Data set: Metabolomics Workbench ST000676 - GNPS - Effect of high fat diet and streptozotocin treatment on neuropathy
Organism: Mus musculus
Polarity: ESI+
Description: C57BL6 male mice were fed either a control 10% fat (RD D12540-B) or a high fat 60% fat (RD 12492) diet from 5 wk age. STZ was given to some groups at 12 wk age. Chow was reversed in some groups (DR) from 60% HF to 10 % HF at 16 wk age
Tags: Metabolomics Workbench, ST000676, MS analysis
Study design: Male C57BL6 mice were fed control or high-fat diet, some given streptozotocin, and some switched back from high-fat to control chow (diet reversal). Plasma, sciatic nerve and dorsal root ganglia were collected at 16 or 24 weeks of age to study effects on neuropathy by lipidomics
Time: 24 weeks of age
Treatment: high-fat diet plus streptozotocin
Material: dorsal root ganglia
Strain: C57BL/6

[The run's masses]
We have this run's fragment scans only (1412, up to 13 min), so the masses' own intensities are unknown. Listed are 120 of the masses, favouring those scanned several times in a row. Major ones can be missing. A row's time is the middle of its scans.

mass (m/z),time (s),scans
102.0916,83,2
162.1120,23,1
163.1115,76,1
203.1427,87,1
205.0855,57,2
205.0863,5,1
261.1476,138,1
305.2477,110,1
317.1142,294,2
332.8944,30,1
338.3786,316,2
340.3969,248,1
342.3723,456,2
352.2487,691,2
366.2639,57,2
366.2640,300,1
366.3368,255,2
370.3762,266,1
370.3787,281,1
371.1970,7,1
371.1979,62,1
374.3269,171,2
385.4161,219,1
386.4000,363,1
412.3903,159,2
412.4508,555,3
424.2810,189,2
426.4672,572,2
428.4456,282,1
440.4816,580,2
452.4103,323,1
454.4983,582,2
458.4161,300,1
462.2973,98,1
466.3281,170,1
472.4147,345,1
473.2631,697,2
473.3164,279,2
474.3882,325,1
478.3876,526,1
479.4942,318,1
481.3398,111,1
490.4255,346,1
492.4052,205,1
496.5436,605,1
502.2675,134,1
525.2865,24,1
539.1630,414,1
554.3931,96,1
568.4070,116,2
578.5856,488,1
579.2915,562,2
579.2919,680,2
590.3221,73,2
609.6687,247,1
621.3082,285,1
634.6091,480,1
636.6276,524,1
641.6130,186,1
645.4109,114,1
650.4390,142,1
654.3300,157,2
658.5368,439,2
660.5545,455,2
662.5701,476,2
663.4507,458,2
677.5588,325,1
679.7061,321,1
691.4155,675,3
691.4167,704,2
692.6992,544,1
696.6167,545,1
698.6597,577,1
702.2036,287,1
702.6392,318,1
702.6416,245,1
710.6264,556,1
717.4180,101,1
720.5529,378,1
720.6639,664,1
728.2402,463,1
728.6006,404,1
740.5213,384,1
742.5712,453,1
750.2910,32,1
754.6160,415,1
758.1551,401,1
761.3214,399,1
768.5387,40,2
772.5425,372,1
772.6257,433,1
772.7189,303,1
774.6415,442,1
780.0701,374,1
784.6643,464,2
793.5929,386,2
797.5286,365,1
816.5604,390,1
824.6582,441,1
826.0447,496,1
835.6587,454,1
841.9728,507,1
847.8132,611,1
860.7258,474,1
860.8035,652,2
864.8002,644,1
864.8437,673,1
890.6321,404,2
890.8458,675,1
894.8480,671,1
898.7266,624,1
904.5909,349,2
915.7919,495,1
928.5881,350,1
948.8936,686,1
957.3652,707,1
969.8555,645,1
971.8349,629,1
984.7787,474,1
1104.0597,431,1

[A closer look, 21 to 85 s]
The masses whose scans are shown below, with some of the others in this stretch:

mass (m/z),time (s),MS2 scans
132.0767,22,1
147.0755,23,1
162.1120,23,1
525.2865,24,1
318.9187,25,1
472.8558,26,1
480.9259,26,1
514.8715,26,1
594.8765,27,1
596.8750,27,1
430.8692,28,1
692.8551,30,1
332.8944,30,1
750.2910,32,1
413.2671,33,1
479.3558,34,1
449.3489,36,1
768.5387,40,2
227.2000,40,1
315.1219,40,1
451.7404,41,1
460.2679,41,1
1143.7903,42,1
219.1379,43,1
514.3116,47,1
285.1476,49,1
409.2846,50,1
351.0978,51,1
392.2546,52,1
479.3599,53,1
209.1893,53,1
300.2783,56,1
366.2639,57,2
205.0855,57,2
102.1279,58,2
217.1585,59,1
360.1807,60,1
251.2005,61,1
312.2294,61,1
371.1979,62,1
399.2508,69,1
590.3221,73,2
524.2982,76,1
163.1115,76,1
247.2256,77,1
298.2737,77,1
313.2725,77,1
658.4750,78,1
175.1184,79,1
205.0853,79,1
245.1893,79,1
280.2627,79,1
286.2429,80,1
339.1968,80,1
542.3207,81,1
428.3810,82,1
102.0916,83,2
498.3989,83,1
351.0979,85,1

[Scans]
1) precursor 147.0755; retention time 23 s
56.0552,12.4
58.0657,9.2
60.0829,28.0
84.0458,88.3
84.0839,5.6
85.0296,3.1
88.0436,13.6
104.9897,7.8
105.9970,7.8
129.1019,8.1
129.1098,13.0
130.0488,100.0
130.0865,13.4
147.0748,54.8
Composition C5H11N2O3+; not identified further. This scan alone may not settle the call.

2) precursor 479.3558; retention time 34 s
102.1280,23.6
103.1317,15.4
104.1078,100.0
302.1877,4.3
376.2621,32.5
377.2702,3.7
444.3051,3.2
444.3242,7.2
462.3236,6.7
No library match. No formula scored well. Low-mass fragments fit 104.1078 C5H14NO+, 102.1280 C6H16N+.

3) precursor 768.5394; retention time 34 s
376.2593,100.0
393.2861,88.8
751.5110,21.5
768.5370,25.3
Tentative composition C42H70N7O6+. This ion alone may not settle the call.
Assigned peaks:
768.5370 C42H70N7O6+ precursor
751.5110 C42H67N6O6+ (NH3 lost)
393.2861 C21H37N4O3+
376.2593 C21H34N3O3+

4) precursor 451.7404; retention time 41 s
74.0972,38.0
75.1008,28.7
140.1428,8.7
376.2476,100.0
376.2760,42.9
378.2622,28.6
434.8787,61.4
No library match. No formula scored well. Low-mass fragments fit 140.1428 C9H18N+, 74.0972 C4H12N+.

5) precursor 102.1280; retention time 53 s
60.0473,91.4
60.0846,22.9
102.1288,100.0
Tentative composition C6H16N+.

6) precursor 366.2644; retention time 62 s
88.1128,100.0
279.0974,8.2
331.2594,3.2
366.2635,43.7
Tentative composition C21H36NO4+.
Assigned peaks:
366.2635 C21H36NO4+ precursor
88.1128 C5H14N+

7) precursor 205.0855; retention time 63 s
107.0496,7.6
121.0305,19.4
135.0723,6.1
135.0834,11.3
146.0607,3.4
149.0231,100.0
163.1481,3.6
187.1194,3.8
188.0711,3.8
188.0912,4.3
Likely Monobutyl phthalate, CCCCOC(=O)c1ccccc1C(=O)O (C12H14O4, [M+H-H2O]+). This scan alone may not settle the call.
Chance of each structure for C12H14O4 [M+H-H2O]+:
Monobutyl phthalate, CCCCOC(=O)c1ccccc1C(=O)O, p=74%
none of these, p=26%
Assigned peaks:
149.0231 C8H5O3+ (C4H8 lost)
107.0496 C7H7O+ (C5H6O2 lost)

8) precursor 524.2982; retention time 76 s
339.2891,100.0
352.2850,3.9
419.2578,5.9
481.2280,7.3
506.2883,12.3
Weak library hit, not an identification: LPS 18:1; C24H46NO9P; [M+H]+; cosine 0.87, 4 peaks. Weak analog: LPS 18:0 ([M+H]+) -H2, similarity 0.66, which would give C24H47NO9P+. Candidate ion formulas, none certain: C29H43NNaO6+, score 0.41. Precursor loses H2O to 506.2883.

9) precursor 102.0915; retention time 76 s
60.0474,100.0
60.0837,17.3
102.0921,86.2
Tentative composition C5H12NO+.

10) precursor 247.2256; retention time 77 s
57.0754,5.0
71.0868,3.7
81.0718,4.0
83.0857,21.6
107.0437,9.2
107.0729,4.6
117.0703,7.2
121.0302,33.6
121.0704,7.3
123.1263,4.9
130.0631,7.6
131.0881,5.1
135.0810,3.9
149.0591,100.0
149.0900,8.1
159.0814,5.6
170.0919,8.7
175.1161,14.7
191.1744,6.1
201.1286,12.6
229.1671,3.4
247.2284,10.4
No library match. No formula scored well.

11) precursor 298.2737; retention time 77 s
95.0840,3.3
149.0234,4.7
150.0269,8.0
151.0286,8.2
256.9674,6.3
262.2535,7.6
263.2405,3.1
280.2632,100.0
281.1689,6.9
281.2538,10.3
Ion C18H36NO2+, likely [M+H]+ of C18H35NO2; structure open.
Assigned peaks:
280.2632 C18H34NO+ (H2O lost)
262.2535 C18H32N+ (2 H2O lost)

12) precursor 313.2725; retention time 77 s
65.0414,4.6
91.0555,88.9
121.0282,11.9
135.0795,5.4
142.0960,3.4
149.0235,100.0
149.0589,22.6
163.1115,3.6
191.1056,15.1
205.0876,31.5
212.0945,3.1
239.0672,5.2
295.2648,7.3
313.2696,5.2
Composition C19H37O3+; not identified further. Possibly formed in the source.

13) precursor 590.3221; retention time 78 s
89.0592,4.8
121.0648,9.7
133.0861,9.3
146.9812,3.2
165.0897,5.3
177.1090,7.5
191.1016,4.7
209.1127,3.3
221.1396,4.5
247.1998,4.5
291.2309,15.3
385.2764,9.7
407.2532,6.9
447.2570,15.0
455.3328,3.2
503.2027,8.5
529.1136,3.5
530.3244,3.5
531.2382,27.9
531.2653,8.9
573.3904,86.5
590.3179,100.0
Tentative composition C30H50NNaO7P+. This scan alone may not settle the call.

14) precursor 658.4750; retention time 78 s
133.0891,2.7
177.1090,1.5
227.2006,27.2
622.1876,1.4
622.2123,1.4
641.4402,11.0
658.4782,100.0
Likely CCCCCCCCCCCC(=O)OCCOCCOCCOCCOCCOCCOCCOCCOCCOCCO or a close isomer (C32H64O12, [M+NH4]+).
Assigned peaks:
658.4782 C32H68NO12+ precursor
227.2006 C14H27O2+

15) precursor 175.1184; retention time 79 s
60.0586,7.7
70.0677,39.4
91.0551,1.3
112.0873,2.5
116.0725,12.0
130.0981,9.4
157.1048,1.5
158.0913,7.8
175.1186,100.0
Composition C6H15N4O2+; not identified further. This scan alone may not settle the call.

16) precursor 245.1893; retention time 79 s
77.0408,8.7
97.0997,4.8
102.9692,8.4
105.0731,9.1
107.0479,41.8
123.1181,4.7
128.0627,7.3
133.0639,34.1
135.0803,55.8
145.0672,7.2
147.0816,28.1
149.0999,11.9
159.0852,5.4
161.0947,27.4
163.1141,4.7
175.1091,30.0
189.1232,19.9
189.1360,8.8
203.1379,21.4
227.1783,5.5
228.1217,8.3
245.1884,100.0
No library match. No formula scored well.

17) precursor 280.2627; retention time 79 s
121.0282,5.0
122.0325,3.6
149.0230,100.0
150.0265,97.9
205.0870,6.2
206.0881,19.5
Comes out with scan 11, and together they fit one molecule, C18H35NO2, as [M+H]+ there and [M+H-H2O]+ here. That would make the ion C18H34NO+.

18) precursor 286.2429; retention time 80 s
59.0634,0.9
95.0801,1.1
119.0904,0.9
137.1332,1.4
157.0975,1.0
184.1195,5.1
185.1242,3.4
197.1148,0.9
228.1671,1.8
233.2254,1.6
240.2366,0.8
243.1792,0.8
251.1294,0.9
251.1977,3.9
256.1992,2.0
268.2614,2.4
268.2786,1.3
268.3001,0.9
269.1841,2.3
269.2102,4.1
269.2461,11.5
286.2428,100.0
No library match. No formula scored well.

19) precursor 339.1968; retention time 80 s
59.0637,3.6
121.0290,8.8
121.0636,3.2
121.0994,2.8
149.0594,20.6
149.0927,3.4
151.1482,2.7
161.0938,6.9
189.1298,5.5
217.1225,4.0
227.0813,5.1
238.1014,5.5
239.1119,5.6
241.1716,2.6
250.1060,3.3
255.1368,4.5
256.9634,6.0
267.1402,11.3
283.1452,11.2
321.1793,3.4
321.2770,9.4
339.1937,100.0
Composition C22H27O3+; not identified further. This scan alone may not settle the call.

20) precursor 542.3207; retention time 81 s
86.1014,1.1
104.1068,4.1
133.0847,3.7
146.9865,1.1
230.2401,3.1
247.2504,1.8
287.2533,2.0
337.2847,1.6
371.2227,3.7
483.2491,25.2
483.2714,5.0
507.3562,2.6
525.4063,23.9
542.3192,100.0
Ion C26H50NNaO7P+, likely [M+Na]+ of C26H50NO7P; structure open. This scan alone may not settle the call.
Assigned peaks:
542.3192 C26H50NNaO7P+ precursor
483.2491 C23H41NaO7P+ (C3H9N lost)
371.2227 C23H31O4+
104.1068 C5H14NO+

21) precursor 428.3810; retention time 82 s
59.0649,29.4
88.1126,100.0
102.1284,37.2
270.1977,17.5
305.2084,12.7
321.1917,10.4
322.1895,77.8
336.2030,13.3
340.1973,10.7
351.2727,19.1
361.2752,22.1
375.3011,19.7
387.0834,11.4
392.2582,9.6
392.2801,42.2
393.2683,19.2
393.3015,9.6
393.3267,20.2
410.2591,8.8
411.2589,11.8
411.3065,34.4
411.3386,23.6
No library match. No formula scored well. Low-mass fragments fit 102.1284 C6H16N+, 88.1126 C5H14N+.

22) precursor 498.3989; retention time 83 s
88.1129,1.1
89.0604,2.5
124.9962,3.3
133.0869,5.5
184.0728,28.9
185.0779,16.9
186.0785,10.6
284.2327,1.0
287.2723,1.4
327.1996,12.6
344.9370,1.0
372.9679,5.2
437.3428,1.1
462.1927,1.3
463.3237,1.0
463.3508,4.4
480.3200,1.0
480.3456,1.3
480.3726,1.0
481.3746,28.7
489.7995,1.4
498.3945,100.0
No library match. No formula scored well. Precursor loses NH3 to 481.3746. Low-mass fragments fit 133.0869 C6H13O3+, 89.0604 C4H9O2+.

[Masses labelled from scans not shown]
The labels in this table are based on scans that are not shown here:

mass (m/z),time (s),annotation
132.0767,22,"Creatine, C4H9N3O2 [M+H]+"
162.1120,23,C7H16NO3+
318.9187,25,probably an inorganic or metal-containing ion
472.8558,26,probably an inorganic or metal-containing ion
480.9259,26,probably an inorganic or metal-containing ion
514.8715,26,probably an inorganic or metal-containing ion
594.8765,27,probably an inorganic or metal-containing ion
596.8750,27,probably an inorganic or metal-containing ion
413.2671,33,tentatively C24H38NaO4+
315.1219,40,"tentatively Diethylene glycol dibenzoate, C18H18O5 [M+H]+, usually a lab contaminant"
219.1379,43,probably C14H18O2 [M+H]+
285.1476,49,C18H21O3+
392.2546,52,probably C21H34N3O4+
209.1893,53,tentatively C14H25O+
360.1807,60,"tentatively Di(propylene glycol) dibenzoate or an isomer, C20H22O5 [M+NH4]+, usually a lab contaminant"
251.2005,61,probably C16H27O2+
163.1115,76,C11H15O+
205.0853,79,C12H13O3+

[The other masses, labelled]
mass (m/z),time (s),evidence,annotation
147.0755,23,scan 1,probably C5H11N2O3+
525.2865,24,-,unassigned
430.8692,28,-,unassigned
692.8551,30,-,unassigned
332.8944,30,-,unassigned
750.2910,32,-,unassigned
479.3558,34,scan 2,unassigned
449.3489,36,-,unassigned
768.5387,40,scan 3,tentatively C42H70N7O6+
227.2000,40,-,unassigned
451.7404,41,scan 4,unassigned
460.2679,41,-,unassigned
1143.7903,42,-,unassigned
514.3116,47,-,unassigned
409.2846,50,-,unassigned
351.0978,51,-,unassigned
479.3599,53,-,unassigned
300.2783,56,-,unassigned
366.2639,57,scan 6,tentatively C21H36NO4+
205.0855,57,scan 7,"likely Monobutyl phthalate, C12H14O4 [M+H-H2O]+, usually a lab contaminant"
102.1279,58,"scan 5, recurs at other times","tentatively C6H16N+ (perhaps background, or a peak's tail)"
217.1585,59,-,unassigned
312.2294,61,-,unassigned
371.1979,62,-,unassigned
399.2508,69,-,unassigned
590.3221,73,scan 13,tentatively C30H50NNaO7P+
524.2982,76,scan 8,unassigned
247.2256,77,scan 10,unassigned
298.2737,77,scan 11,probably C18H35NO2 [M+H]+
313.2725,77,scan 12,probably C19H37O3+
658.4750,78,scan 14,"likely CCCCCCCCCCCC(=O)OCCOCCOCCOCCOCCOCCOCCOCCOCCOCCO or an isomer, C32H64O12 [M+NH4]+, usually a lab contaminant"
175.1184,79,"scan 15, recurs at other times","probably C6H15N4O2+ (perhaps background, or a peak's tail)"
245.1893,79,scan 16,unassigned
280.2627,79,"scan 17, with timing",probably [M+H-H2O]+ of the molecule that gives 298.2737 (C18H35NO2)
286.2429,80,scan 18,unassigned
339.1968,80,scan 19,probably C22H27O3+
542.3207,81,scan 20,probably C26H50NO7P [M+Na]+
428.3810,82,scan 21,unassigned
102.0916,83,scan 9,tentatively C5H12NO+
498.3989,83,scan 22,unassigned
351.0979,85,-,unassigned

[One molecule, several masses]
- At 77 s, 2 masses probably come from one molecule, C18H35NO2: 298.2737 [M+H]+ and 280.2627 [M+H-H2O]+.